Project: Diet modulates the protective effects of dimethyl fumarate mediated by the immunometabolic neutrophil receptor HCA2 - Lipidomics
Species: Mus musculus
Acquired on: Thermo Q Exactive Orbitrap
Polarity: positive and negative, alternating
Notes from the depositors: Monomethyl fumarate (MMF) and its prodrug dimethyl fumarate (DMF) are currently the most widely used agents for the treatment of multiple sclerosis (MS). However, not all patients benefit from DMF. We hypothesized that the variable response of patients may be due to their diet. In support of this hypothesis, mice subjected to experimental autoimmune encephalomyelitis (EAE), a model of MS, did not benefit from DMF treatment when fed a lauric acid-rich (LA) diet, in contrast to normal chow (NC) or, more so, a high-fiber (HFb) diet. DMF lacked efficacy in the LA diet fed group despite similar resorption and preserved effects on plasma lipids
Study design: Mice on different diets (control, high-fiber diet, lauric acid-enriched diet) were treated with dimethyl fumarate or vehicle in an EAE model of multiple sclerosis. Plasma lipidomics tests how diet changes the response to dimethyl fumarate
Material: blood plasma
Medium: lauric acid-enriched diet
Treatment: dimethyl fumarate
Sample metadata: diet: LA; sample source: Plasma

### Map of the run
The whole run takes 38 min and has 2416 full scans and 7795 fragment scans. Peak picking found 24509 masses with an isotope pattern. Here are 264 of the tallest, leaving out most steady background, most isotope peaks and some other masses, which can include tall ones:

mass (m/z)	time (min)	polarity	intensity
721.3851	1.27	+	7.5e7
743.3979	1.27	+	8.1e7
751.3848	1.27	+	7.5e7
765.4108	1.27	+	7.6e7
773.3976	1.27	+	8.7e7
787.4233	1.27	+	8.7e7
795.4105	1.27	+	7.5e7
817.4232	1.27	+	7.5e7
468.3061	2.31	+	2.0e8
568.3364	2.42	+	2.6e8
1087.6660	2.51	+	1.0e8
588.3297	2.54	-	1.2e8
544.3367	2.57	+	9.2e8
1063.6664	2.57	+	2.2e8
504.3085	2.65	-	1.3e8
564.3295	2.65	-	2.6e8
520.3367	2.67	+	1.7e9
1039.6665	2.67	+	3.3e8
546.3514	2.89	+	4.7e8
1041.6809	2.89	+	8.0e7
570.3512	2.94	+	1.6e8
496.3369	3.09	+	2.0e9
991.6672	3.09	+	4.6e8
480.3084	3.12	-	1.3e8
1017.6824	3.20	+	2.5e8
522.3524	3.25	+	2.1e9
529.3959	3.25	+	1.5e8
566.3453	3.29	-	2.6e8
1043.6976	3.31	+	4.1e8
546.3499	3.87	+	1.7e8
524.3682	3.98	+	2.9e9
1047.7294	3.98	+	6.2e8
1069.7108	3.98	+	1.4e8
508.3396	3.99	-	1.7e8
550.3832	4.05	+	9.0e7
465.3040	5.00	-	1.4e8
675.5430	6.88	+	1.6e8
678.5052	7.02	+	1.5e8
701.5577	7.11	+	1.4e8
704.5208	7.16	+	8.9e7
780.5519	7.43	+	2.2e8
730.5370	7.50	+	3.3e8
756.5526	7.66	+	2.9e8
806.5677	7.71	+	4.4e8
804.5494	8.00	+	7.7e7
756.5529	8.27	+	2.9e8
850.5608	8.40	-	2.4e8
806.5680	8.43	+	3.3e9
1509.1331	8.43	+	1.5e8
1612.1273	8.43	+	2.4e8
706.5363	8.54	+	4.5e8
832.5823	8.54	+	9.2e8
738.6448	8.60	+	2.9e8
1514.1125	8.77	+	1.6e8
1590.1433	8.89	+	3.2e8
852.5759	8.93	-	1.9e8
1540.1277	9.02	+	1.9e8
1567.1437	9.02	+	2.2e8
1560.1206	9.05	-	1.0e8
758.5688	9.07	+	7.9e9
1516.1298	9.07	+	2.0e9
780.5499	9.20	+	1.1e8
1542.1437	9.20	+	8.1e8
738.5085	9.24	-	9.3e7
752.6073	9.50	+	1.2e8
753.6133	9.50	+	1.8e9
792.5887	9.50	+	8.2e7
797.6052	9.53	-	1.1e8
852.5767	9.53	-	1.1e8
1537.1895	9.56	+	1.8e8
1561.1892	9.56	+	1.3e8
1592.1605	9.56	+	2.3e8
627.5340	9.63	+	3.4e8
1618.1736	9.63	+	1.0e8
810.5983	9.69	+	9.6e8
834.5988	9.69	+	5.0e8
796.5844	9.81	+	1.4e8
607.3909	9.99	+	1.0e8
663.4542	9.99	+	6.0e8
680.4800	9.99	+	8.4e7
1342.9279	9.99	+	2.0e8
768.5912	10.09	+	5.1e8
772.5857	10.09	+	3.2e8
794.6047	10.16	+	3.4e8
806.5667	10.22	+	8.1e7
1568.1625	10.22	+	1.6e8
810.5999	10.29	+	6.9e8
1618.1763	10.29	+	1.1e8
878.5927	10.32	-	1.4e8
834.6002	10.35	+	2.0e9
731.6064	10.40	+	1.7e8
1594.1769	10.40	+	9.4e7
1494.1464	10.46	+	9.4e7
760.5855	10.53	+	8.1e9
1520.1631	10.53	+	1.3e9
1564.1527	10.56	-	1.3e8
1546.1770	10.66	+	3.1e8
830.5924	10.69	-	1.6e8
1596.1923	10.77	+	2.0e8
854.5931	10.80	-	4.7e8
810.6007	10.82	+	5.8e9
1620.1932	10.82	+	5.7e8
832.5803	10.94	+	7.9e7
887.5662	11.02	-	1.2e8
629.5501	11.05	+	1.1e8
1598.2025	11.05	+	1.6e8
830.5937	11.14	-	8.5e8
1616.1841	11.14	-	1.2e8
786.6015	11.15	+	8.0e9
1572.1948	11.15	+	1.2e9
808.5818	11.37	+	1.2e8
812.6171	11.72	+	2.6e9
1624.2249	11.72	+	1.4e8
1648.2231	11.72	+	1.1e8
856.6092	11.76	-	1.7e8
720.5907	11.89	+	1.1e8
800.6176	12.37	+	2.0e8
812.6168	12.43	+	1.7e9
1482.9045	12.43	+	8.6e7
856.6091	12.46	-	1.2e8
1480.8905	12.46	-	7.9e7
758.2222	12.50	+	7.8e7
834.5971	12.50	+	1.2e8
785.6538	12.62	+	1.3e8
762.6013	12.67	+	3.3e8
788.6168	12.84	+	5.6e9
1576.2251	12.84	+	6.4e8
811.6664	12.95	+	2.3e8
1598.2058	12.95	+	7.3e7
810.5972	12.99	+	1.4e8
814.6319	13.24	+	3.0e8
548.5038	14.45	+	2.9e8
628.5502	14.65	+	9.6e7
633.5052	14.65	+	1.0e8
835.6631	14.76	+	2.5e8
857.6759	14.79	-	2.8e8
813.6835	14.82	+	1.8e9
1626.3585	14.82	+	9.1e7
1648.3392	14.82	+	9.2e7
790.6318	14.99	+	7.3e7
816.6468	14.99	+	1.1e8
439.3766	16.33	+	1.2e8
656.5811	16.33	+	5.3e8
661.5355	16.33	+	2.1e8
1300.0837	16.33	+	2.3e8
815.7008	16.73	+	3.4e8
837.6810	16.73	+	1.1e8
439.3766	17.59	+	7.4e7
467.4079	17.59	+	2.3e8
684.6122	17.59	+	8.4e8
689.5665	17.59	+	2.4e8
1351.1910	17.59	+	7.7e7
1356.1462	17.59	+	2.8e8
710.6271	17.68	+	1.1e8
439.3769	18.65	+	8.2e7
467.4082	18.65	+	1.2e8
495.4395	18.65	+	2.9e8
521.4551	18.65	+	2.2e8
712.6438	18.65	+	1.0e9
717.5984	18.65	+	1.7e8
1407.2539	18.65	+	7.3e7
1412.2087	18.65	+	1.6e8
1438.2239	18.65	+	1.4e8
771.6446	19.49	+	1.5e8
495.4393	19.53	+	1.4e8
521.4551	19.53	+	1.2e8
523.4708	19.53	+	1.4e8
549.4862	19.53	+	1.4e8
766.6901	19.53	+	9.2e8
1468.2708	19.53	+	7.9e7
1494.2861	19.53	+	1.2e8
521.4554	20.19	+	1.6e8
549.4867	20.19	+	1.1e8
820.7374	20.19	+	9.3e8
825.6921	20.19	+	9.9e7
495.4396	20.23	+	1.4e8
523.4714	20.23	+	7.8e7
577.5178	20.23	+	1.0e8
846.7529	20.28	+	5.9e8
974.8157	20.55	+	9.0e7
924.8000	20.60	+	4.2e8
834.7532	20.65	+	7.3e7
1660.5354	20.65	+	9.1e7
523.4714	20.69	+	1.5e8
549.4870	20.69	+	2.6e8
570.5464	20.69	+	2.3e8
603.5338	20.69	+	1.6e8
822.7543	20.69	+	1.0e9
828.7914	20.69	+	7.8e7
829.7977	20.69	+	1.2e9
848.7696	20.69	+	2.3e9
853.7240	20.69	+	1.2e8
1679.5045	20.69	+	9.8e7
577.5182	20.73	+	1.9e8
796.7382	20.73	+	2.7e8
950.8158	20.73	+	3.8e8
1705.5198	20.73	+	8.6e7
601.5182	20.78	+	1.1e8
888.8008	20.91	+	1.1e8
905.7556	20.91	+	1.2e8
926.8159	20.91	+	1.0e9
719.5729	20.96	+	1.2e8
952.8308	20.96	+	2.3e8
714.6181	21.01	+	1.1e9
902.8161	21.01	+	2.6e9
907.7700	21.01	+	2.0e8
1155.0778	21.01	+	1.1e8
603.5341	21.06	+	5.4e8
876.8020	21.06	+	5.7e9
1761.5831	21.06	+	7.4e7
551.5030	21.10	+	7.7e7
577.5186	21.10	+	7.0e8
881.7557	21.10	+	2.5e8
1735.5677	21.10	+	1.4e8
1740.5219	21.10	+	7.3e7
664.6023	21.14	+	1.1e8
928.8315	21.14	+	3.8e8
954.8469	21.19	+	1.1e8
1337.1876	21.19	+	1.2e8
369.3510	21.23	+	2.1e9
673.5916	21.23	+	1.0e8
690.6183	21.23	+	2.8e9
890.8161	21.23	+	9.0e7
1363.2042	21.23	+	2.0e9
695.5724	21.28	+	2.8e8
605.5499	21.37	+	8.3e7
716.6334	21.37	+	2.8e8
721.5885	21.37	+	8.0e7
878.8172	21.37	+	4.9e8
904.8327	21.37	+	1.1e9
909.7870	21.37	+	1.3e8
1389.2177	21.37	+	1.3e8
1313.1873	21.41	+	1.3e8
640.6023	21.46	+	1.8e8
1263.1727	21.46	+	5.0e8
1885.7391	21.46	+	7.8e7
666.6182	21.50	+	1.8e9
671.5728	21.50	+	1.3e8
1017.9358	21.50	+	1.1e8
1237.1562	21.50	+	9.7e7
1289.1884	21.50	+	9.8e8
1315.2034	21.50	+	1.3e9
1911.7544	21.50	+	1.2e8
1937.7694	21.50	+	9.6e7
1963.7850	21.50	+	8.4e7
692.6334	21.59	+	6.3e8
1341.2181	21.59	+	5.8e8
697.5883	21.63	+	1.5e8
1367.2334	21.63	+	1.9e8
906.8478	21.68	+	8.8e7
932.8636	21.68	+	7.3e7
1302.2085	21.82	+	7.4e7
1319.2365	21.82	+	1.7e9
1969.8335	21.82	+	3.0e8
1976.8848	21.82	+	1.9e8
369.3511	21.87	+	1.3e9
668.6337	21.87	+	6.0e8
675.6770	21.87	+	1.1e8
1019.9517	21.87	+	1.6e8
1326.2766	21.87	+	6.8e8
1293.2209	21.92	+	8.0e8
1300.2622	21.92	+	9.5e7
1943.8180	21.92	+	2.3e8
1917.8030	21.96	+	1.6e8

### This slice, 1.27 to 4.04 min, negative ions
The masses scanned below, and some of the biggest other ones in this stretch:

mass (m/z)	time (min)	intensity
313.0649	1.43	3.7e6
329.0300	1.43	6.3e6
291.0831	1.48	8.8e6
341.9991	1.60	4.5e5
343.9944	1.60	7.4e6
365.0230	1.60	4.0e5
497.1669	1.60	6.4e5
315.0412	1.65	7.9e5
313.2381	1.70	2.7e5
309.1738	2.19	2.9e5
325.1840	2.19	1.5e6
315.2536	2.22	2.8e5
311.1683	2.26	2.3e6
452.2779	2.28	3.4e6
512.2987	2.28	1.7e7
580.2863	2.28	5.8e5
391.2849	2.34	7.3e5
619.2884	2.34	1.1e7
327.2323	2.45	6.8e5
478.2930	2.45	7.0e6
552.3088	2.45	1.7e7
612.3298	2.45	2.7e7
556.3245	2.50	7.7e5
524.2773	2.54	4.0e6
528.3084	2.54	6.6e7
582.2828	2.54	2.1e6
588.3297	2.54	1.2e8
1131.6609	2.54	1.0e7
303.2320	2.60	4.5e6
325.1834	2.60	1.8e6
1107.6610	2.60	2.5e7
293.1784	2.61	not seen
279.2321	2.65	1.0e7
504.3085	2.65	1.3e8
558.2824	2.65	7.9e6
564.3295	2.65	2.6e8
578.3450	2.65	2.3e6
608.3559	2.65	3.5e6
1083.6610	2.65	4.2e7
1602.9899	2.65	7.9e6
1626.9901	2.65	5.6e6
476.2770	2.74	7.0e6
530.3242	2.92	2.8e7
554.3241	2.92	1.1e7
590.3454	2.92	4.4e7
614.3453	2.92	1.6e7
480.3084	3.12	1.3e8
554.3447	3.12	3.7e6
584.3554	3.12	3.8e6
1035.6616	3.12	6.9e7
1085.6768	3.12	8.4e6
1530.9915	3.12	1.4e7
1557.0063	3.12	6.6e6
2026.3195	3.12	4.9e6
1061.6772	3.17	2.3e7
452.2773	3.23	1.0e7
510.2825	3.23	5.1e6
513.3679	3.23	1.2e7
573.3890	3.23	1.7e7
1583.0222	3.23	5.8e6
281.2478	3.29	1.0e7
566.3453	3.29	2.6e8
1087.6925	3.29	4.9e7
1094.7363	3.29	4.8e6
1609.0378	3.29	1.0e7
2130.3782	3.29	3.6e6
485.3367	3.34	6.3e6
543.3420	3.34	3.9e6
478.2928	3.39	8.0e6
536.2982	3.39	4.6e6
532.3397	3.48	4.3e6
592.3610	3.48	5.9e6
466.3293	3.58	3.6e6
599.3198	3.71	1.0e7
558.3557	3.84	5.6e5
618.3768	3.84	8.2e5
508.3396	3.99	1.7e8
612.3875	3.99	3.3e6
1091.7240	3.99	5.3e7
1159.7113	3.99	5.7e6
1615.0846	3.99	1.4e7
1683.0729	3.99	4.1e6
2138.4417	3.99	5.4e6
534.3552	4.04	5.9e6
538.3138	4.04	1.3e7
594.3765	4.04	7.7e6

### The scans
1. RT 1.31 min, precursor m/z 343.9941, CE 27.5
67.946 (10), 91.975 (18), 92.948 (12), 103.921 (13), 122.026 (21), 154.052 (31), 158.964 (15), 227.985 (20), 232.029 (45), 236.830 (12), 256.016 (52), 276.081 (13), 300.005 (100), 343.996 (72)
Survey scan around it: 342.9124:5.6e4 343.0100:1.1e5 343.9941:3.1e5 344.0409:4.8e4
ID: Tentative composition C14H6ClF3NO4-.

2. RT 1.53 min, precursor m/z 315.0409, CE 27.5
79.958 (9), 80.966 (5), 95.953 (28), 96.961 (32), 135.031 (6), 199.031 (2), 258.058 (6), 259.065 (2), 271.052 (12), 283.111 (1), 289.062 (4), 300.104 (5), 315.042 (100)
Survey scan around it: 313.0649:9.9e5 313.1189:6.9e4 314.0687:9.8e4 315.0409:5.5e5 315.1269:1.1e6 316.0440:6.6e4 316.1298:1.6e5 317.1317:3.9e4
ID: Precursor loses CO2 to 271.052. Ranked ion formulas (unconfirmed): C10H11N4O6S- 0.22. The spectrum may be mixed.

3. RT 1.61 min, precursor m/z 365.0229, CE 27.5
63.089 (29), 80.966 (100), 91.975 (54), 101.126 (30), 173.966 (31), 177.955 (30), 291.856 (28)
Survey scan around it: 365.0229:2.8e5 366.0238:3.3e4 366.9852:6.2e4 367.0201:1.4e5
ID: Likely inorganic or metal-containing ion.

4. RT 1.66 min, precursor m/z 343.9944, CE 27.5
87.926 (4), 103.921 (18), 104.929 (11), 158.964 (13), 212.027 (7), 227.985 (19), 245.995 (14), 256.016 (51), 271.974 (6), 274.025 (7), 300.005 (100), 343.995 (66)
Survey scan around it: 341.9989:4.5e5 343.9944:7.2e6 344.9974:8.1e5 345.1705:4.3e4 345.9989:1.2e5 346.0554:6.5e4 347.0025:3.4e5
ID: Precursor loses CO2 to 300.005.

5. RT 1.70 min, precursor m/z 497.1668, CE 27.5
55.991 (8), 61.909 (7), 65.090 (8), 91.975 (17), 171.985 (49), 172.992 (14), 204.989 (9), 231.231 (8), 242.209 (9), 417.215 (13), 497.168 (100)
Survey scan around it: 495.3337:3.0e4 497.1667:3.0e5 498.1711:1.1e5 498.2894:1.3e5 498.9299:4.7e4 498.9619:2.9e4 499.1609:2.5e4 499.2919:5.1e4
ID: Ion C24H33O7S2-, likely [M-H]- of C24H34O7S2; structure open.
Annotated peaks:
  m/z 497.168 C24H33O7S2- precursor
  m/z 417.215 C24H33O4S- (SO3 lost)
  m/z 172.992 C6H5O4S-
Chance of each structure for C24H34O7S2 [M-H]-:
  0.11 3-dodecyl-4-(4-sulfophenoxy)benzenesulfonic acid, CCCCCCCCCCCCc1cc(S(=O)(=O)O)ccc1Oc1ccc(S(=O)(=O)O)cc1
  0.10 4-dodecyl-2-(4-sulfophenoxy)benzenesulfonic acid, CCCCCCCCCCCCc1ccc(S(=O)(=O)O)c(Oc2ccc(S(=O)(=O)O)cc2)c1
  0.08 2-dodecyl-4-(4-sulfophenoxy)benzenesulfonic acid, CCCCCCCCCCCCc1cc(Oc2ccc(S(=O)(=O)O)cc2)ccc1S(=O)(=O)O
  0.05 5-dodecyl-2-(4-sulfophenoxy)benzenesulfonic acid, CCCCCCCCCCCCc1ccc(Oc2ccc(S(=O)(=O)O)cc2)c(S(=O)(=O)O)c1
  0.66 other

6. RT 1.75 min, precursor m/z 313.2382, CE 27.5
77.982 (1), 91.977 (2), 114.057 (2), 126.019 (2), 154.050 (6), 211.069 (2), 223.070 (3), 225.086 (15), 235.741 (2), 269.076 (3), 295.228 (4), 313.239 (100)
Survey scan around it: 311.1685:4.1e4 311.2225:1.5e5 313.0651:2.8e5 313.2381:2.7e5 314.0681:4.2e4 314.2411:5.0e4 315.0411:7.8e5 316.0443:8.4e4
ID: Tentative composition C18H33O4-. The spectrum may be mixed.

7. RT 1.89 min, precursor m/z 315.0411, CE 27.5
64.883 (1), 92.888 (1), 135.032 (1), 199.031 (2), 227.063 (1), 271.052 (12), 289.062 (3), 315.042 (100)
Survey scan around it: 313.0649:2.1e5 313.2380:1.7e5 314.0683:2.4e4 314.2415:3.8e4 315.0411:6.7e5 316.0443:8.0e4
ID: Precursor loses CO2 to 271.052. Ranked ion formulas (unconfirmed): C10H11N4O6S- 0.19.

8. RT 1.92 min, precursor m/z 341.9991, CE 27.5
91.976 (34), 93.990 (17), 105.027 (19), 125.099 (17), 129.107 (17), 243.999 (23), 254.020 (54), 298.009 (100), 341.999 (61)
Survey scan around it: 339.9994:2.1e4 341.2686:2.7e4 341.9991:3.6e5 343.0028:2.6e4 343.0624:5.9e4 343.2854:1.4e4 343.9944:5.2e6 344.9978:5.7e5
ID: Precursor loses CO2 to 298.009. Small ions: 125.099 C8H13O-. Ranked ion formulas (unconfirmed): C13H13BrNO5- 0.20.

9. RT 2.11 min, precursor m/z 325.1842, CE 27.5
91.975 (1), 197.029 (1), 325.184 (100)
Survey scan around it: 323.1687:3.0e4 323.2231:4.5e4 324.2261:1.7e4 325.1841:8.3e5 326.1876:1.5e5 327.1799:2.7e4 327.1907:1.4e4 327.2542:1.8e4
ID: Ion formula C18H29O3S-; adduct and structure open.
Annotated peaks:
  m/z 325.184 C18H29O3S- precursor
  m/z 197.029 C9H9O3S-
Chance of each structure for C18H30O3S [M-H]-:
  0.07 2-dodecylbenzenesulfonic acid, CCCCCCCCCCCCc1ccccc1S(=O)(=O)O
  0.05 4-(2,4,6-trimethylnonyl)benzenesulfonic acid, CCCC(C)CC(C)CC(C)Cc1ccc(S(=O)(=O)O)cc1
  0.04 4-(4,6,8-trimethylnonan-2-yl)benzenesulfonic acid, CC(C)CC(C)CC(C)CC(C)c1ccc(S(=O)(=O)O)cc1
  0.04 4-(4-methylundecan-4-yl)benzenesulfonic acid, CCCCCCCC(C)(CCC)c1ccc(S(=O)(=O)O)cc1
  0.04 Dodecylbenzenesulfonic acid, CCCCCCCCCCCCc1ccc(S(=O)(=O)O)cc1
  0.76 other

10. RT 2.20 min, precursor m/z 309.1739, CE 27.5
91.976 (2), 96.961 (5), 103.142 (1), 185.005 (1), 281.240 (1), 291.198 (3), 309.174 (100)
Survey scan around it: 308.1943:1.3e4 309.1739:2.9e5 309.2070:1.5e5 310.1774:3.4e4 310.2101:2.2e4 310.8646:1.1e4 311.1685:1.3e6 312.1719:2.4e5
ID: Likely C12-ae1s (tentative), CCCCCCCCCCCCOCCOS(=O)(=O)O or a close isomer (C14H30O5S, [M-H]-). A better scan would help confirm this.
Annotated peaks:
  m/z 309.174 C14H29O5S- precursor
  m/z 96.961 HO4S-

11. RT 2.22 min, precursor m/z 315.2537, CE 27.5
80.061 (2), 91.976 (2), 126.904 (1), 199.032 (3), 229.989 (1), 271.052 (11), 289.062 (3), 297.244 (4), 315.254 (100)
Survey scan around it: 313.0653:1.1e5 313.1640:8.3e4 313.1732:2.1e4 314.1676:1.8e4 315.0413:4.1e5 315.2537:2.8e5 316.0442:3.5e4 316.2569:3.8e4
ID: Ion C18H35O4-, likely [M-H]- of C18H36O4; structure open. The spectrum may be mixed.

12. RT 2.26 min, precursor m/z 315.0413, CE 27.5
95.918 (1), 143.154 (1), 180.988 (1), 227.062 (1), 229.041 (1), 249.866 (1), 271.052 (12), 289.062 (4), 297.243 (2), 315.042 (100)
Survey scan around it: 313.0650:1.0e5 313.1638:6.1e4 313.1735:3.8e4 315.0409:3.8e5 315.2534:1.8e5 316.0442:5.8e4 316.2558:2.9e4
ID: Precursor loses CO2 to 271.052, C3H2O3 to 229.041.

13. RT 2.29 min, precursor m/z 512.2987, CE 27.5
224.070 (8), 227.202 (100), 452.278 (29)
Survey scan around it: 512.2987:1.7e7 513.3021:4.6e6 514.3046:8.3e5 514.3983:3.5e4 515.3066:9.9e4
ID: Fragments are those of a lysophosphatidylcholine. Mass fits LPC 14:0, C22H46NO7P, as [M+HCOO]-.
Annotated peaks:
  m/z 452.278 C21H43NO7P- (C2H4O2 lost)
  m/z 227.202 C14H27O2-
  m/z 224.070 C7H15NO5P-

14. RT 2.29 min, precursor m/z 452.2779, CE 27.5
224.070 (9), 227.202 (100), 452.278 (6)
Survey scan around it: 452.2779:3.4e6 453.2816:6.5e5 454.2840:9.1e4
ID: Appears at about the same time as scan 13, which has this ion among its fragments, so it may be a piece broken off in the ion source. Without that clue: Ion formula C21H43NO7P-; adduct and structure open.
Annotated peaks:
  m/z 452.278 C21H43NO7P- precursor
  m/z 227.202 C14H27O2-
  m/z 224.070 C7H15NO5P-

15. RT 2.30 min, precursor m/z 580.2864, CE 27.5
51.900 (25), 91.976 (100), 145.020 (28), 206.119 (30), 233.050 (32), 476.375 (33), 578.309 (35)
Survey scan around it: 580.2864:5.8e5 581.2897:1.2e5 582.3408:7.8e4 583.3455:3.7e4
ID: Elutes with scan 13, and the two masses fit one molecule, C22H46NO7P, as [M+HCOO]- there and [M+HCOO+HCOONa]- here. That would make the ion C24H48NNaO11P-.
Annotated peaks:
  m/z 206.119 C12H16NO2-

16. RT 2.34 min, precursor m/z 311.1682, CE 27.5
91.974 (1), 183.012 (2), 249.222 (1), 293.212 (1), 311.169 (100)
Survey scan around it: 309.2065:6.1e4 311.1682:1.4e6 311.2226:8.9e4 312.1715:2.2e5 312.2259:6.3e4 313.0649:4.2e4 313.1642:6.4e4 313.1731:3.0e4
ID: Ion C17H27O3S-, likely [M-H]- of C17H28O3S; structure open. Class: Benzene and substituted derivatives.
Annotated peaks:
  m/z 311.169 C17H27O3S- precursor
  m/z 183.012 C8H7O3S-
Chance of each structure for C17H28O3S [M-H]-:
  0.07 4-undecan-3-ylbenzenesulfonic acid, CCCCCCCCC(CC)c1ccc(S(=O)(=O)O)cc1
  0.04 4-undecan-6-ylbenzenesulfonic acid, CCCCCC(CCCCC)c1ccc(S(=O)(=O)O)cc1
  0.03 C11-LAS, CCCCCCC(CCCC)c1ccc(S(=O)(=O)O)cc1
  0.03 4-undecan-4-ylbenzenesulfonic acid, CCCCCCCC(CCC)c1ccc(S(=O)(=O)O)cc1 (in silico)
  0.83 other

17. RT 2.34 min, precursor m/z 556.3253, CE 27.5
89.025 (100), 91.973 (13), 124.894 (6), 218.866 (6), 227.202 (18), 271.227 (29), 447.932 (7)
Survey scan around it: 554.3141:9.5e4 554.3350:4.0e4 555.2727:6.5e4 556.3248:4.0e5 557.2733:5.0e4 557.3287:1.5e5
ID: Tentatively the lipid LPC 16:0;O (C24H50NO8P, [M+HCOO]-). A better scan would help confirm this.
Annotated peaks:
  m/z 271.227 C16H31O3-
  m/z 227.202 C14H27O2-
  m/z 89.025 C3H5O3-

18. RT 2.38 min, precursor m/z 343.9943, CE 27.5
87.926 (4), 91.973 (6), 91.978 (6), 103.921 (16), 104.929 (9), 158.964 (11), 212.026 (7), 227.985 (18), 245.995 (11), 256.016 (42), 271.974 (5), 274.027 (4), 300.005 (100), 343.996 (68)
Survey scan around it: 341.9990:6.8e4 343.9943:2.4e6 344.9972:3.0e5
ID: Precursor loses CO2 to 300.005.

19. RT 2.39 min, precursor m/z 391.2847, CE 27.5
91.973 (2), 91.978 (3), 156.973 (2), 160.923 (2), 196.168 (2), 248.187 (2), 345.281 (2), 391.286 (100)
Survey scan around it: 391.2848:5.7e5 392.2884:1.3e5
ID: Tentative composition C24H39O4-.

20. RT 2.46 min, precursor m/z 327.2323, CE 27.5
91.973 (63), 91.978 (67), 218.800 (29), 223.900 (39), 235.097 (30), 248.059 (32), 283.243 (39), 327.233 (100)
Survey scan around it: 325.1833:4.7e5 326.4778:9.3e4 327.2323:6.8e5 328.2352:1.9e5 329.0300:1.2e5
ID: Tentative composition C22H31O2-. A better scan would help confirm this.

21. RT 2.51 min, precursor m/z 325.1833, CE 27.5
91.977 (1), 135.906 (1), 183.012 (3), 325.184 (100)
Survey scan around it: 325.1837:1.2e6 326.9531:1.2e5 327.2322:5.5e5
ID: Tentative composition C18H29O3S-.
Annotated peaks:
  m/z 325.184 C18H29O3S- precursor
  m/z 183.012 C8H7O3S-

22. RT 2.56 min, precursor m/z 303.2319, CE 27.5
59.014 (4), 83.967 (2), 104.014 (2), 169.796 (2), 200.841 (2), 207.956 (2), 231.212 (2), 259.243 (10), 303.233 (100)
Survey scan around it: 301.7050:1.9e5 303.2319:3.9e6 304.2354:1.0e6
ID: Ion C20H31O2-, likely [M-H]- of C20H32O2; structure open. Class: Fatty Acyls.
Annotated peaks:
  m/z 303.233 C20H31O2- precursor
  m/z 259.243 C19H31- (CO2 lost)
  m/z 231.212 C17H27- (C3H4O2 lost)
  m/z 59.014 C2H3O2-

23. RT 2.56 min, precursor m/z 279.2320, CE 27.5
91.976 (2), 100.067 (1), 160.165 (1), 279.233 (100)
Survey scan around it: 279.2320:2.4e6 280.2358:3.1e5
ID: Tentative composition C18H31O2-. May be an in-source fragment.

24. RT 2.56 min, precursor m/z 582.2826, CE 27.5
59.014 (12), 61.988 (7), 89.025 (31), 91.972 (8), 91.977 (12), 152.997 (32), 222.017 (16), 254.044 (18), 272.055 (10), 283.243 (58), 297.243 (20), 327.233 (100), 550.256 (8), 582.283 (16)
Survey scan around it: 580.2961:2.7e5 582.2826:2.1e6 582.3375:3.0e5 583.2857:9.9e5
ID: Tentative composition C29H45NO9P-.
Annotated peaks:
  m/z 582.283 C29H45NO9P- precursor
  m/z 550.256 C28H41NO8P- (CH4O lost)
  m/z 297.243 C18H33O3-
  m/z 283.243 C21H31-
  m/z 272.055 C7H15NO8P-
  m/z 254.044 C7H13NO7P-
  m/z 222.017 C6H9NO6P-
  m/z 152.997 C3H6O5P-
  m/z 89.025 C3H5O3-
  m/z 59.014 C2H3O2-
Chance of each structure for C29H46NO9P [M-H]-:
  0.11 CCC=CCC=CCC=CCC=CCC=CCC=CCCC(=O)OCC(O)COP(=O)(O)OCC(N)C(=O)OC (in silico)
  0.89 other

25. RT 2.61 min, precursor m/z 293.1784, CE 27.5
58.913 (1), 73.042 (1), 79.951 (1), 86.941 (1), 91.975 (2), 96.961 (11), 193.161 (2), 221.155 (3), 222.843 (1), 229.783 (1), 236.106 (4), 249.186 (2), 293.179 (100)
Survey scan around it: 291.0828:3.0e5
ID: Ion C14H29O4S-, likely [M-H]- of C14H30O4S; structure open. A better scan would help confirm this.
Annotated peaks:
  m/z 293.179 C14H29O4S- precursor
  m/z 221.155 C14H21O2-
  m/z 193.161 C13H21O-
  m/z 96.961 HO4S-

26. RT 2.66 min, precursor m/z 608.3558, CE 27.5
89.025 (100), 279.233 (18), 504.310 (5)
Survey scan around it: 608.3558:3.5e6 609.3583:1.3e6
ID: Ranked ion formulas (unconfirmed): C29H55NO10P- 0.68; C31H50N3O9- 0.11. If right, neutral C29H56NO10P, [M-H]-. If C29H55NO10P-: assigned ions: 504.310 C25H47NO7P-, 279.233 C18H31O2-, 89.025 C3H5O3-.

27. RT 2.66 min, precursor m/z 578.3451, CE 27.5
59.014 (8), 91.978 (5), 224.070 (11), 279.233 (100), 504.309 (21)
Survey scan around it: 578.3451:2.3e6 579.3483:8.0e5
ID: Likely the lipid LPC 18:2 (C26H50NO7P, [M+CH3COO]-).
Annotated peaks:
  m/z 504.309 C25H47NO7P- (C3H6O2 lost)
  m/z 279.233 C18H31O2-
  m/z 224.070 C7H15NO5P-
  m/z 59.014 C2H3O2-

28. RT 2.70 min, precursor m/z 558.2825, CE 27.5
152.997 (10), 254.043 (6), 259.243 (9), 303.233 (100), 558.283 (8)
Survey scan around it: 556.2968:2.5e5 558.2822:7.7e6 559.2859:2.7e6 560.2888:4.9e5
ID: Ion C27H45NO9P-, likely [M-H]- of C27H46NO9P; structure open.
Annotated peaks:
  m/z 558.283 C27H45NO9P- precursor
  m/z 303.233 C20H31O2-
  m/z 259.243 C19H31-
  m/z 254.043 C7H13NO7P-
  m/z 152.997 C3H6O5P-
Chance of each structure for C27H46NO9P [M-H]-:
  0.08 CCCCCC=CCC=CCC=CCC=CCCCC(=O)OCC(O)COP(=O)(O)OCC(N)C(=O)OC (in silico)
  0.07 CCCCCC=CCC=CCC=CCC=CCCCC(=O)OC(CO)COP(=O)(O)OCC(N)C(=O)OC (in silico)
  0.85 other

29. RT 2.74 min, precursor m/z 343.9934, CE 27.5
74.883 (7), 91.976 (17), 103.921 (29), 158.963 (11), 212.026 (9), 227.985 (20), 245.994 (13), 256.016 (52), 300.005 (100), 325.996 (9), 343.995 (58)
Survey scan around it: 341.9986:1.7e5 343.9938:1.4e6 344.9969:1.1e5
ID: Precursor loses CO2 to 300.005. Ranked ion formulas (unconfirmed): C8H12NO10P2- 0.82. If right, neutral C8H13NO10P2, [M-H]-. If C8H12NO10P2-: assigned ions: 300.005 C7H12NO8P2-, 256.016 C6H12NO6P2-, 245.994 C4H10NO7P2-, 227.985 C4H8NO6P2-, 212.026 C5H12NO4P2-, 158.963 CH5O5P2-.

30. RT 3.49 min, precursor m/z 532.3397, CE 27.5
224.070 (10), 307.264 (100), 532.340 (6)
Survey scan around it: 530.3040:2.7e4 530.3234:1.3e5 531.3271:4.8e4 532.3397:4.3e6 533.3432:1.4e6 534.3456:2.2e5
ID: Ion formula C27H51NO7P-; adduct and structure open. This ion alone may not settle the call.
Annotated peaks:
  m/z 532.340 C27H51NO7P- precursor
  m/z 307.264 C20H35O2-
  m/z 224.070 C7H15NO5P-

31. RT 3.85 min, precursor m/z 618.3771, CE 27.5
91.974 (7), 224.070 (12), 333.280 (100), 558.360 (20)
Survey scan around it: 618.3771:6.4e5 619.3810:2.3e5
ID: lysophosphatidylcholine; LPC 22:3; C30H56NO7P; [M+HCOO]-.
Annotated peaks:
  m/z 558.360 C29H53NO7P- (C2H4O2 lost)
  m/z 333.280 C22H37O2-
  m/z 224.070 C7H15NO5P-

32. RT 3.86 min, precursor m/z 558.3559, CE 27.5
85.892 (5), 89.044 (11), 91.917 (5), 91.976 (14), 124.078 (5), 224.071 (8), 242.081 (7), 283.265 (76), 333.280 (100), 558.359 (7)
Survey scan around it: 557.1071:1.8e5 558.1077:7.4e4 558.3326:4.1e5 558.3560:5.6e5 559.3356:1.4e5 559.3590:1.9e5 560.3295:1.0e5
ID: Ion formula C29H53NO7P-; adduct and structure open. This ion alone may not settle the call.
Annotated peaks:
  m/z 558.359 C29H53NO7P- precursor
  m/z 333.280 C22H37O2-
  m/z 283.265 C18H35O2-
  m/z 124.078 C7H10NO-

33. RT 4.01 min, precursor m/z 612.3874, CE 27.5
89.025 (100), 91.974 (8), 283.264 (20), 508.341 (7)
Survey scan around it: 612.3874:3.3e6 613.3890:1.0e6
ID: Ion formula C29H59NO10P-; adduct and structure open. This ion alone may not settle the call.
Annotated peaks:
  m/z 508.341 C25H51NO7P-
  m/z 283.264 C18H35O2-
  m/z 89.025 C3H5O3-

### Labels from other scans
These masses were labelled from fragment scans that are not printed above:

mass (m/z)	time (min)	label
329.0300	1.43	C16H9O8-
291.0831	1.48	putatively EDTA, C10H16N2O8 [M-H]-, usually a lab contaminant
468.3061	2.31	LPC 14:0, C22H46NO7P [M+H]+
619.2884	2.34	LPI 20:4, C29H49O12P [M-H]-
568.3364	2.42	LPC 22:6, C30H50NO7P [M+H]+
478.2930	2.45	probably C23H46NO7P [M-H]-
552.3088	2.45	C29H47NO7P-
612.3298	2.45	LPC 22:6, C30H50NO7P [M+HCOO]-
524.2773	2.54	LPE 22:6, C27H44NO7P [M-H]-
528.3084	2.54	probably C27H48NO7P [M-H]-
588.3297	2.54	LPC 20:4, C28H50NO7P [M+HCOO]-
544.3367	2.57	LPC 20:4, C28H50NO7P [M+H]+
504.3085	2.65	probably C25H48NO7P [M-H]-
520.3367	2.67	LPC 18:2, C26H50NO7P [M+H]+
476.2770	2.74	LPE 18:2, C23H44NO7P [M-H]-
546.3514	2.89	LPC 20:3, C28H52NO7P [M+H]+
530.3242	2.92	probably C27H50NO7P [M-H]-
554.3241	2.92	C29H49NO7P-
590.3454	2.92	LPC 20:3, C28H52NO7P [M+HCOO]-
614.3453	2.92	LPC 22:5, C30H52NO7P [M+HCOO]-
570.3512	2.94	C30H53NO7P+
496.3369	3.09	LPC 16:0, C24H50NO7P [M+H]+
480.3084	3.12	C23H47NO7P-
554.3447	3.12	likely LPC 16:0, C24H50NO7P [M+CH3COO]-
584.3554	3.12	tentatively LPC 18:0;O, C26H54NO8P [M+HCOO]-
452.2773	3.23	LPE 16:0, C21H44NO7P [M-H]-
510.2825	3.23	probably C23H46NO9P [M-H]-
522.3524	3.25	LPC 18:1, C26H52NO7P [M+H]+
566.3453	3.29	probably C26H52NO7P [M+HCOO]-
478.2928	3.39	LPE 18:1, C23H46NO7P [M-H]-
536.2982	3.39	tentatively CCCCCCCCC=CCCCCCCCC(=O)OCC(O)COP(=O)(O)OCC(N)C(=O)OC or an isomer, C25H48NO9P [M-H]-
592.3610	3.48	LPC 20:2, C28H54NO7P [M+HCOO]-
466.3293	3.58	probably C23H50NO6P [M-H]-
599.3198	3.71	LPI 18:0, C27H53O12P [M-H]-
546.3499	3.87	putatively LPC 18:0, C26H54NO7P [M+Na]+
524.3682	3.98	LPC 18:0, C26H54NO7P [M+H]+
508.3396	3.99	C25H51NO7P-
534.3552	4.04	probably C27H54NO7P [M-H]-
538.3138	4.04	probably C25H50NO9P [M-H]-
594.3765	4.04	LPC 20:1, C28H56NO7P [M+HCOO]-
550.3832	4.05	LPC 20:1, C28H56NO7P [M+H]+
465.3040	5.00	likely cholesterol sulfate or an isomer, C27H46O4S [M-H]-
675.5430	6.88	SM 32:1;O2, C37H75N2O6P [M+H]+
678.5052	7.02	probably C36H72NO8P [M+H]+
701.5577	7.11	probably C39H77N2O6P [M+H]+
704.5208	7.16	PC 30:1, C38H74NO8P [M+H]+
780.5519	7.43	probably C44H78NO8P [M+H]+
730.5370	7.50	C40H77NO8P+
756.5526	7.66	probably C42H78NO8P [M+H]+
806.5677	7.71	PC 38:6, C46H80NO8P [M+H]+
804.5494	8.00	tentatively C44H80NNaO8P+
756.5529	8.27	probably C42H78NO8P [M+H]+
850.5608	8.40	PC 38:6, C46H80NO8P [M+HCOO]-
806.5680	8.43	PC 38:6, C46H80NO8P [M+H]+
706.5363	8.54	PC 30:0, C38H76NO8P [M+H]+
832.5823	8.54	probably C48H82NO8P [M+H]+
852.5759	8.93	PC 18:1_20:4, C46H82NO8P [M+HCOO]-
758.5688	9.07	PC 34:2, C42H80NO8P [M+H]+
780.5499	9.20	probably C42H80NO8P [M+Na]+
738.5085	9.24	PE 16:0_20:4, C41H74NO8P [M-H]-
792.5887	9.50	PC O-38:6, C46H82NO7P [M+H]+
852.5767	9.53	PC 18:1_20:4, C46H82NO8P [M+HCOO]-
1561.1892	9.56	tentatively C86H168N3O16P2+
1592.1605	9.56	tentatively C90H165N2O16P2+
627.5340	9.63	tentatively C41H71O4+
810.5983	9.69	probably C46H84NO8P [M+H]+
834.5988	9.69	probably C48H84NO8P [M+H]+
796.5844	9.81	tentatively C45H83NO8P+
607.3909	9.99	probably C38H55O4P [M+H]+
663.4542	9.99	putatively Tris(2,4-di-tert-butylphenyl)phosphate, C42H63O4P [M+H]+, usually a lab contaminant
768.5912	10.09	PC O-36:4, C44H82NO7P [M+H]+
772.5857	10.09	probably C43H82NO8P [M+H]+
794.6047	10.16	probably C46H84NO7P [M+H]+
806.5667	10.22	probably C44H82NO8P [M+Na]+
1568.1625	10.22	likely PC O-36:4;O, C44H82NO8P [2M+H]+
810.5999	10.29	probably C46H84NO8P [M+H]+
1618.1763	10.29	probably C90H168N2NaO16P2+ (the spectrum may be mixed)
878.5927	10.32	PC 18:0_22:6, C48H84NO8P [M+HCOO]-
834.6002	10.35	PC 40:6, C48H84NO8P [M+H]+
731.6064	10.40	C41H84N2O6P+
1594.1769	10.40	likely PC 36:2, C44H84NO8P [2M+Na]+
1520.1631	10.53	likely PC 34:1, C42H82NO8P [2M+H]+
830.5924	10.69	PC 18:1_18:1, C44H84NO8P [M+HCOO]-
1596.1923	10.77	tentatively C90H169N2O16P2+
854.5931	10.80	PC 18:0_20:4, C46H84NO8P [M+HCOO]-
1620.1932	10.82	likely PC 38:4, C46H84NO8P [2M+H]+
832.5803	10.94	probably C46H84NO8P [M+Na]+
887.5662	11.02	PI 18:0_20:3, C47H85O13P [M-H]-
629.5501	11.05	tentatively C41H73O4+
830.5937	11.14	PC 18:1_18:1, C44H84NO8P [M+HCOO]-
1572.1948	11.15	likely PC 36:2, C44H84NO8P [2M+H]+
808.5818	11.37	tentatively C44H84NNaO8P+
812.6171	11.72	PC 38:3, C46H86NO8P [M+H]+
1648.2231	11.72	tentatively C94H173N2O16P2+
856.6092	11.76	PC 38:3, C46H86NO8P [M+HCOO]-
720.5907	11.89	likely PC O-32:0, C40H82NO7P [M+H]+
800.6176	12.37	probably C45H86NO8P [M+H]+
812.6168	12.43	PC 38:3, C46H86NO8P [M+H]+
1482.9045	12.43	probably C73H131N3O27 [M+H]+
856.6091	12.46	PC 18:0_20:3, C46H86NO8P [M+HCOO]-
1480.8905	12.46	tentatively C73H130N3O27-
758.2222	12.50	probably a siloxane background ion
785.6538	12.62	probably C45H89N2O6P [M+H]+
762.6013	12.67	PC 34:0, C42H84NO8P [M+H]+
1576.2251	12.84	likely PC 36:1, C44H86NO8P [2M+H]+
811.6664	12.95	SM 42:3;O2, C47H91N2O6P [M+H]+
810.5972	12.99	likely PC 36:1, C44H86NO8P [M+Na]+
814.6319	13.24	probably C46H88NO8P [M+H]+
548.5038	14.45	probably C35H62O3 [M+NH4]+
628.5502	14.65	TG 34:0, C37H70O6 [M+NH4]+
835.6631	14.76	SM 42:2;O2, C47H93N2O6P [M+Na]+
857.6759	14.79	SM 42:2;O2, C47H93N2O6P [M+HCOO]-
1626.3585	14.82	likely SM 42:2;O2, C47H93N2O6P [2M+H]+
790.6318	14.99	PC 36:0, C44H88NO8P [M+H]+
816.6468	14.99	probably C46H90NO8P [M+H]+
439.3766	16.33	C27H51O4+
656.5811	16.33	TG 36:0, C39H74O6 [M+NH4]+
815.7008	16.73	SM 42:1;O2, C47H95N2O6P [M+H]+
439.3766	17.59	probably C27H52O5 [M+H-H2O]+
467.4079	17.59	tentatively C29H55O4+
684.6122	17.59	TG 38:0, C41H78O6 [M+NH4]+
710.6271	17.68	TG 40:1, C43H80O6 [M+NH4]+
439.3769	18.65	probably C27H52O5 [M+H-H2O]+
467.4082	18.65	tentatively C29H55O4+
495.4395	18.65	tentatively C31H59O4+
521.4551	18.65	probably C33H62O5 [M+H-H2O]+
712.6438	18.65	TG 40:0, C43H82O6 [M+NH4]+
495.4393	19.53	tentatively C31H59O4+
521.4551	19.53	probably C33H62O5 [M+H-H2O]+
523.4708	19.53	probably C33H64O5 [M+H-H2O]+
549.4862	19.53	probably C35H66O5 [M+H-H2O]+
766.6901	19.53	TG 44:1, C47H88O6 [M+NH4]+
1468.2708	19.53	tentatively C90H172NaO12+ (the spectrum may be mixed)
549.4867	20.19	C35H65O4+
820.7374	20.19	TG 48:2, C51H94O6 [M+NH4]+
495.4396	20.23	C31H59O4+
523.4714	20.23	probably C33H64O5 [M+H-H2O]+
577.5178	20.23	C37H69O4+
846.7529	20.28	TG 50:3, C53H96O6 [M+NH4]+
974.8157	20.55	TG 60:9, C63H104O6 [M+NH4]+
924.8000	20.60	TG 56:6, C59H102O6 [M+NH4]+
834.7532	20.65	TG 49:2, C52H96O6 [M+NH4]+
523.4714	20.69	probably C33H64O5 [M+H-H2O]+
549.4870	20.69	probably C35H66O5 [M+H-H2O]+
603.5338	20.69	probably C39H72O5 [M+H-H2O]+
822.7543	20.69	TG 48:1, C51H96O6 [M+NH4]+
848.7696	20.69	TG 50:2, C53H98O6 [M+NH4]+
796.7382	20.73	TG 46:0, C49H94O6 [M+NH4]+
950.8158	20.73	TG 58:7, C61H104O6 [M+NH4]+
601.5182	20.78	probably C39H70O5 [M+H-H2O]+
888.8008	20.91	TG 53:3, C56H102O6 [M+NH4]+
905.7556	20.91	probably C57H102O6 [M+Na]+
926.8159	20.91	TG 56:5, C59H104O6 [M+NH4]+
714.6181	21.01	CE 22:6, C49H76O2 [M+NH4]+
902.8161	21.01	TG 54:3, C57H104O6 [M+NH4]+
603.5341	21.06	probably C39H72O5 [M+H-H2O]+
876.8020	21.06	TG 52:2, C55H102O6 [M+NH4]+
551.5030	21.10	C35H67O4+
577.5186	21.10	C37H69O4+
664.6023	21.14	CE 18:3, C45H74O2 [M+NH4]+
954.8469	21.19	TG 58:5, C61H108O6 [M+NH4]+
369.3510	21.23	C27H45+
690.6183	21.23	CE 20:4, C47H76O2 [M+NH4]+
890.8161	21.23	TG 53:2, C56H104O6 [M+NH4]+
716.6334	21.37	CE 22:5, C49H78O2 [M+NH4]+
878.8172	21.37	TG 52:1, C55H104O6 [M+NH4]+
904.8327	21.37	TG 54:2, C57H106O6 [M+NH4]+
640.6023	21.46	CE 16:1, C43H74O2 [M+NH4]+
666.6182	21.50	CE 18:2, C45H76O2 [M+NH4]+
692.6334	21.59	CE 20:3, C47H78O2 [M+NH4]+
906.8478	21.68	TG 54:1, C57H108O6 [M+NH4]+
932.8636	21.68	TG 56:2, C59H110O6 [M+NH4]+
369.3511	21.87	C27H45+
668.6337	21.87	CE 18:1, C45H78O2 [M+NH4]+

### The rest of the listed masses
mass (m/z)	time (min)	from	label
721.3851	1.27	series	likely a PEG-type polymer or detergent, in a series with steps of C2H4O
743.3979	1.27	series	likely a PEG-type polymer or detergent, in a series with steps of C2H4O
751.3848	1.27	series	likely a PEG-type polymer or detergent, in a series with steps of C2H4O
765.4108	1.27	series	likely a PEG-type polymer or detergent, in a series with steps of C2H4O
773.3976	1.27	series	likely a PEG-type polymer or detergent, in a series with steps of C2H4O
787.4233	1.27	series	likely a PEG-type polymer or detergent, in a series with steps of C2H4O
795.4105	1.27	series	likely a PEG-type polymer or detergent, in a series with steps of C2H4O
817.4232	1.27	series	likely a PEG-type polymer or detergent, in a series with steps of C2H4O
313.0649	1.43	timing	probably [M+Na-2H]- of the molecule that gives 291.0831 (putatively EDTA), usually a lab contaminant
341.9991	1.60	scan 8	no label
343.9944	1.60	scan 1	tentatively C14H6ClF3NO4-
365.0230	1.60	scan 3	probably an inorganic or metal-containing ion
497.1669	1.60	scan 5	probably C24H34O7S2 [M-H]-
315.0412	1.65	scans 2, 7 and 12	no label
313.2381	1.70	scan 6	tentatively C18H33O4- (the spectrum may be mixed)
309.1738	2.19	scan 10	likely C12-ae1s (tentative) or an isomer, C14H30O5S [M-H]-, usually a lab contaminant
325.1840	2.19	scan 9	C18H29O3S-
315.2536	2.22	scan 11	probably C18H36O4 [M-H]- (the spectrum may be mixed)
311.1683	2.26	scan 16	probably C17H28O3S [M-H]-
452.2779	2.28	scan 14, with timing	C21H43NO7P-, probably an in-source fragment of the molecule that gives 512.2987 (LPC 14:0)
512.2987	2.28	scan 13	LPC 14:0, C22H46NO7P [M+HCOO]-
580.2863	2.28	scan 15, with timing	probably [M+HCOO+HCOONa]- of the molecule that gives 512.2987 (LPC 14:0)
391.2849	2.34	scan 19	tentatively C24H39O4-
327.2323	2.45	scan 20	tentatively C22H31O2-
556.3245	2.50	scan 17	tentatively LPC 16:0;O, C24H50NO8P [M+HCOO]-
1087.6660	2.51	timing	probably [2M+H]+ of the molecule that gives 544.3367 (LPC 20:4)
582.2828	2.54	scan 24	tentatively C29H45NO9P-
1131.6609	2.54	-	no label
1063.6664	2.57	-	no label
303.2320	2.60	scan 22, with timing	C20H31O2-, probably an in-source fragment of the molecule that gives 558.2824 (C27H46NO9P)
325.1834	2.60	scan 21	tentatively C18H29O3S-
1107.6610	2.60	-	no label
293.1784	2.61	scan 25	probably C14H30O4S [M-H]- (not in the survey scan, so doubtful)
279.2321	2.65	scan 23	tentatively C18H31O2-
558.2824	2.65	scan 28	probably C27H46NO9P [M-H]-
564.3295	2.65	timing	probably [M+HCOO]- of the molecule that gives 578.3450 (likely LPC 18:2)
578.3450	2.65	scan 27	likely LPC 18:2, C26H50NO7P [M+CH3COO]-
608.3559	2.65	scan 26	no label
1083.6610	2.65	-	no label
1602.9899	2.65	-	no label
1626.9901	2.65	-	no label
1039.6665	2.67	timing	probably [2M+H]+ of the molecule that gives 520.3367 (LPC 18:2)
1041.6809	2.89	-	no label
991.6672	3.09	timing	probably [2M+H]+ of the molecule that gives 496.3369 (LPC 16:0)
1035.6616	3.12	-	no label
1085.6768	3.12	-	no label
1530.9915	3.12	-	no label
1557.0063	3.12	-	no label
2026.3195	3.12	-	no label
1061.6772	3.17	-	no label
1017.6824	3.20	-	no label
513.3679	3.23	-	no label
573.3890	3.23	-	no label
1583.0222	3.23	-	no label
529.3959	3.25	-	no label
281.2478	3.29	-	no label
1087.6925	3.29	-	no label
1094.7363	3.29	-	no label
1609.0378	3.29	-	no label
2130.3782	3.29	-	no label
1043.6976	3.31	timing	probably [2M+H]+ of the molecule that gives 522.3524 (LPC 18:1)
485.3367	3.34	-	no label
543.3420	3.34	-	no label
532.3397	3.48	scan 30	probably C27H51NO7P-
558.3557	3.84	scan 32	probably C29H53NO7P-
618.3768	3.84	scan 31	LPC 22:3, C30H56NO7P [M+HCOO]-
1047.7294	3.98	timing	probably [2M+H]+ of the molecule that gives 524.3682 (LPC 18:0)
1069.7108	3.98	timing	probably [2M+Na]+ of the molecule that gives 524.3682 (LPC 18:0)
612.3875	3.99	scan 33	probably C29H59NO10P-
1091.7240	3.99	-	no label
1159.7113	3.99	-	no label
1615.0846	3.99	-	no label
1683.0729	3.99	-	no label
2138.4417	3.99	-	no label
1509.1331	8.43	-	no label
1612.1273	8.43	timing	probably [2M+H]+ of the molecule that gives 806.5680 (PC 38:6)
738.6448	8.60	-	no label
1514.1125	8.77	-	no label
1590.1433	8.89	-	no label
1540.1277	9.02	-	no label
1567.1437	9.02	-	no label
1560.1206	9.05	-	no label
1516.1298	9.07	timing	probably [2M+H]+ of the molecule that gives 758.5688 (PC 34:2)
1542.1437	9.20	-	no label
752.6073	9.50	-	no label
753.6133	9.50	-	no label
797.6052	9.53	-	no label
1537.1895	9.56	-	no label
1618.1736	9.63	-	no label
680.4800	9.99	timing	probably [M+NH4]+ of the molecule that gives 663.4542 (putatively Tris(2,4-di-tert-butylphenyl)phosphate), usually a lab contaminant
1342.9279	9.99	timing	probably [2M+NH4]+ of the molecule that gives 663.4542 (putatively Tris(2,4-di-tert-butylphenyl)phosphate), usually a lab contaminant
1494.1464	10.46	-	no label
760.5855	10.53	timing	probably [M+H]+ of the molecule that gives 1520.1631 (likely PC 34:1)
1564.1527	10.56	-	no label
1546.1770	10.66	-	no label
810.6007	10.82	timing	probably [M+H]+ of the molecule that gives 1620.1932 (likely PC 38:4)
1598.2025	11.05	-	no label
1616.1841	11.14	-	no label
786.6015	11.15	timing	probably [M+H]+ of the molecule that gives 1572.1948 (likely PC 36:2)
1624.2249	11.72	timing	probably [2M+H]+ of the molecule that gives 812.6171 (PC 38:3)
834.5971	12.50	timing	probably [M+Na]+ of the molecule that gives 812.6168 (PC 38:3)
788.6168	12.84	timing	probably [M+H]+ of the molecule that gives 1576.2251 (likely PC 36:1)
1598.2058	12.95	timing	probably [2M+Na]+ of the molecule that gives 810.5972 (likely PC 36:1)
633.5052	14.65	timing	probably [M+Na]+ of the molecule that gives 628.5502 (TG 34:0)
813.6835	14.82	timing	probably [M+H]+ of the molecule that gives 835.6631 (SM 42:2;O2)
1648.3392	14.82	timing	probably [2M+Na]+ of the molecule that gives 835.6631 (SM 42:2;O2)
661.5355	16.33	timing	probably [M+Na]+ of the molecule that gives 656.5811 (TG 36:0)
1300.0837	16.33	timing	probably [2M+Na]+ of the molecule that gives 656.5811 (TG 36:0)
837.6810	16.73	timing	probably [M+Na]+ of the molecule that gives 815.7008 (SM 42:1;O2)
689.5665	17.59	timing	probably [M+Na]+ of the molecule that gives 684.6122 (TG 38:0)
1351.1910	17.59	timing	probably [2M+NH4]+ of the molecule that gives 684.6122 (TG 38:0)
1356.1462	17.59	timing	probably [2M+Na]+ of the molecule that gives 684.6122 (TG 38:0)
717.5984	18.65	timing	probably [M+Na]+ of the molecule that gives 712.6438 (TG 40:0)
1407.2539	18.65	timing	probably [2M+NH4]+ of the molecule that gives 712.6438 (TG 40:0)
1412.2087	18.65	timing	probably [2M+Na]+ of the molecule that gives 712.6438 (TG 40:0)
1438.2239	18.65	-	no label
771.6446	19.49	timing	probably [M+Na]+ of the molecule that gives 766.6901 (TG 44:1)
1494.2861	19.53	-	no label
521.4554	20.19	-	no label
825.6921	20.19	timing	probably [M+Na]+ of the molecule that gives 820.7374 (TG 48:2)
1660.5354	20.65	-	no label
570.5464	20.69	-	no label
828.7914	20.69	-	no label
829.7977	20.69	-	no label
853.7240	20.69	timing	probably [M+Na]+ of the molecule that gives 848.7696 (TG 50:2)
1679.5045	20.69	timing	probably [2M+NH4]+ of the molecule that gives 848.7696 (TG 50:2)
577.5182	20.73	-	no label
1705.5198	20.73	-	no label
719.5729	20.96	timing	probably [M+Na]+ of the molecule that gives 714.6181 (CE 22:6)
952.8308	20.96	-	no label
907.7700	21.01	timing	probably [M+Na]+ of the molecule that gives 902.8161 (TG 54:3)
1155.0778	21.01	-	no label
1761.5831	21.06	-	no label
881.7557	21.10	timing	probably [M+Na]+ of the molecule that gives 876.8020 (TG 52:2)
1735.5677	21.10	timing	probably [2M+NH4]+ of the molecule that gives 876.8020 (TG 52:2)
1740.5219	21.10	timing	probably [2M+Na]+ of the molecule that gives 876.8020 (TG 52:2)
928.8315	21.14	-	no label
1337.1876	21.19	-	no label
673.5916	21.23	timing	probably [M+H]+ of the molecule that gives 690.6183 (CE 20:4)
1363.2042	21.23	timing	probably [2M+NH4]+ of the molecule that gives 690.6183 (CE 20:4)
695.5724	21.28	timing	probably [M+Na]+ of the molecule that gives 690.6183 (CE 20:4)
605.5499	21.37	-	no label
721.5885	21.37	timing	probably [M+Na]+ of the molecule that gives 716.6334 (CE 22:5)
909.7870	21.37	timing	probably [M+Na]+ of the molecule that gives 904.8327 (TG 54:2)
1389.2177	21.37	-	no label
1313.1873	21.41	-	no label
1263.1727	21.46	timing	probably [2M+NH4]+ of the molecule that gives 640.6023 (CE 16:1)
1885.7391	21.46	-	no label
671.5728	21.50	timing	probably [M+Na]+ of the molecule that gives 666.6182 (CE 18:2)
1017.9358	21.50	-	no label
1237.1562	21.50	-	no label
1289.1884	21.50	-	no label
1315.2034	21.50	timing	probably [2M+NH4]+ of the molecule that gives 666.6182 (CE 18:2)
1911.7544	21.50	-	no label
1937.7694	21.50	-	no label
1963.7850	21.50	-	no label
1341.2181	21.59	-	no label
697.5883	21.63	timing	probably [M+Na]+ of the molecule that gives 692.6334 (CE 20:3)
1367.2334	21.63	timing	probably [2M+NH4]+ of the molecule that gives 692.6334 (CE 20:3)
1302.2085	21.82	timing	probably [2M+H]+ of the molecule that gives 668.6337 (CE 18:1)
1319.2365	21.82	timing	probably [2M+NH4]+ of the molecule that gives 668.6337 (CE 18:1)
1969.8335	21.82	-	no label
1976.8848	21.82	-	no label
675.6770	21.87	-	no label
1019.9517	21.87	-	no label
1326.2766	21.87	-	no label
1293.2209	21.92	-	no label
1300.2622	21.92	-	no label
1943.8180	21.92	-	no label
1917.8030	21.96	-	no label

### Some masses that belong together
- At 1.48 min, 2 masses probably come from one molecule, putatively EDTA (C10H16N2O8), usually a lab contaminant: 291.0831 [M-H]- and 313.0649 [M+Na-2H]-.
- At 2.28 min, 3 masses probably come from one molecule, LPC 14:0 (C22H46NO7P): 512.2987 [M+HCOO]-, 580.2863 [M+HCOO+HCOONa]- and 452.2779 fragment.
- At 2.57 min, 2 masses probably come from one molecule, LPC 20:4 (C28H50NO7P): 544.3367 [M+H]+ and 1087.6660 [2M+H]+.
- At 2.65 min, 2 masses probably come from one molecule, likely LPC 18:2 (C26H50NO7P): 578.3450 [M+CH3COO]- and 564.3295 [M+HCOO]-.
- At 2.65 min, 2 masses probably come from one molecule, C27H46NO9P: 558.2824 [M-H]- and 303.2320 fragment.
- At 2.67 min, 2 masses probably come from one molecule, LPC 18:2 (C26H50NO7P): 520.3367 [M+H]+ and 1039.6665 [2M+H]+.
- At 3.09 min, 2 masses probably come from one molecule, LPC 16:0 (C24H50NO7P): 496.3369 [M+H]+ and 991.6672 [2M+H]+.
- At 3.25 min, 2 masses probably come from one molecule, LPC 18:1 (C26H52NO7P): 522.3524 [M+H]+ and 1043.6976 [2M+H]+.
- At 3.98 min, 3 masses probably come from one molecule, LPC 18:0 (C26H54NO7P): 524.3682 [M+H]+, 1047.7294 [2M+H]+ and 1069.7108 [2M+Na]+.
- At 8.43 min, 2 masses probably come from one molecule, PC 38:6 (C46H80NO8P): 806.5680 [M+H]+ and 1612.1273 [2M+H]+.
- At 9.07 min, 2 masses probably come from one molecule, PC 34:2 (C42H80NO8P): 758.5688 [M+H]+ and 1516.1298 [2M+H]+.
- At 9.99 min, 3 masses probably come from one molecule, putatively Tris(2,4-di-tert-butylphenyl)phosphate (C42H63O4P), usually a lab contaminant: 663.4542 [M+H]+, 680.4800 [M+NH4]+ and 1342.9279 [2M+NH4]+.
- At 10.53 min, 2 masses probably come from one molecule, likely PC 34:1 (C42H82NO8P): 1520.1631 [2M+H]+ and 760.5855 [M+H]+.
- At 10.82 min, 2 masses probably come from one molecule, likely PC 38:4 (C46H84NO8P): 1620.1932 [2M+H]+ and 810.6007 [M+H]+.
- At 11.15 min, 2 masses probably come from one molecule, likely PC 36:2 (C44H84NO8P): 1572.1948 [2M+H]+ and 786.6015 [M+H]+.
- At 11.72 min, 2 masses probably come from one molecule, PC 38:3 (C46H86NO8P): 812.6171 [M+H]+ and 1624.2249 [2M+H]+.
- At 12.43 min, 2 masses probably come from one molecule, PC 38:3 (C46H86NO8P): 812.6168 [M+H]+ and 834.5971 [M+Na]+.
- At 12.84 min, 2 masses probably come from one molecule, likely PC 36:1 (C44H86NO8P): 1576.2251 [2M+H]+ and 788.6168 [M+H]+.
- At 12.99 min, 2 masses probably come from one molecule, likely PC 36:1 (C44H86NO8P): 810.5972 [M+Na]+ and 1598.2058 [2M+Na]+.
- At 14.65 min, 2 masses probably come from one molecule, TG 34:0 (C37H70O6): 628.5502 [M+NH4]+ and 633.5052 [M+Na]+.
- At 14.76 min, 3 masses probably come from one molecule, SM 42:2;O2 (C47H93N2O6P): 835.6631 [M+Na]+, 813.6835 [M+H]+ and 1648.3392 [2M+Na]+.
- At 16.33 min, 3 masses probably come from one molecule, TG 36:0 (C39H74O6): 656.5811 [M+NH4]+, 661.5355 [M+Na]+ and 1300.0837 [2M+Na]+.
- At 16.73 min, 2 masses probably come from one molecule, SM 42:1;O2 (C47H95N2O6P): 815.7008 [M+H]+ and 837.6810 [M+Na]+.
- At 17.59 min, 4 masses probably come from one molecule, TG 38:0 (C41H78O6): 684.6122 [M+NH4]+, 689.5665 [M+Na]+, 1356.1462 [2M+Na]+ and 1351.1910 [2M+NH4]+.
- At 18.65 min, 4 masses probably come from one molecule, TG 40:0 (C43H82O6): 712.6438 [M+NH4]+, 717.5984 [M+Na]+, 1412.2087 [2M+Na]+ and 1407.2539 [2M+NH4]+.
- At 19.53 min, 2 masses probably come from one molecule, TG 44:1 (C47H88O6): 766.6901 [M+NH4]+ and 771.6446 [M+Na]+.
- At 20.19 min, 2 masses probably come from one molecule, TG 48:2 (C51H94O6): 820.7374 [M+NH4]+ and 825.6921 [M+Na]+.
- At 20.69 min, 3 masses probably come from one molecule, TG 50:2 (C53H98O6): 848.7696 [M+NH4]+, 853.7240 [M+Na]+ and 1679.5045 [2M+NH4]+.
- At 21.01 min, 2 masses probably come from one molecule, TG 54:3 (C57H104O6): 902.8161 [M+NH4]+ and 907.7700 [M+Na]+.
- At 21.01 min, 2 masses probably come from one molecule, CE 22:6 (C49H76O2): 714.6181 [M+NH4]+ and 719.5729 [M+Na]+.
- At 21.06 min, 4 masses probably come from one molecule, TG 52:2 (C55H102O6): 876.8020 [M+NH4]+, 881.7557 [M+Na]+, 1740.5219 [2M+Na]+ and 1735.5677 [2M+NH4]+.
- At 21.23 min, 4 masses probably come from one molecule, CE 20:4 (C47H76O2): 690.6183 [M+NH4]+, 673.5916 [M+H]+, 695.5724 [M+Na]+ and 1363.2042 [2M+NH4]+.
- At 21.37 min, 2 masses probably come from one molecule, TG 54:2 (C57H106O6): 904.8327 [M+NH4]+ and 909.7870 [M+Na]+.
- At 21.37 min, 2 masses probably come from one molecule, CE 22:5 (C49H78O2): 716.6334 [M+NH4]+ and 721.5885 [M+Na]+.
- At 21.46 min, 2 masses probably come from one molecule, CE 16:1 (C43H74O2): 640.6023 [M+NH4]+ and 1263.1727 [2M+NH4]+.
- At 21.50 min, 3 masses probably come from one molecule, CE 18:2 (C45H76O2): 666.6182 [M+NH4]+, 671.5728 [M+Na]+ and 1315.2034 [2M+NH4]+.
- At 21.59 min, 3 masses probably come from one molecule, CE 20:3 (C47H78O2): 692.6334 [M+NH4]+, 697.5883 [M+Na]+ and 1367.2334 [2M+NH4]+.
- At 21.87 min, 3 masses probably come from one molecule, CE 18:1 (C45H78O2): 668.6337 [M+NH4]+, 1302.2085 [2M+H]+ and 1319.2365 [2M+NH4]+.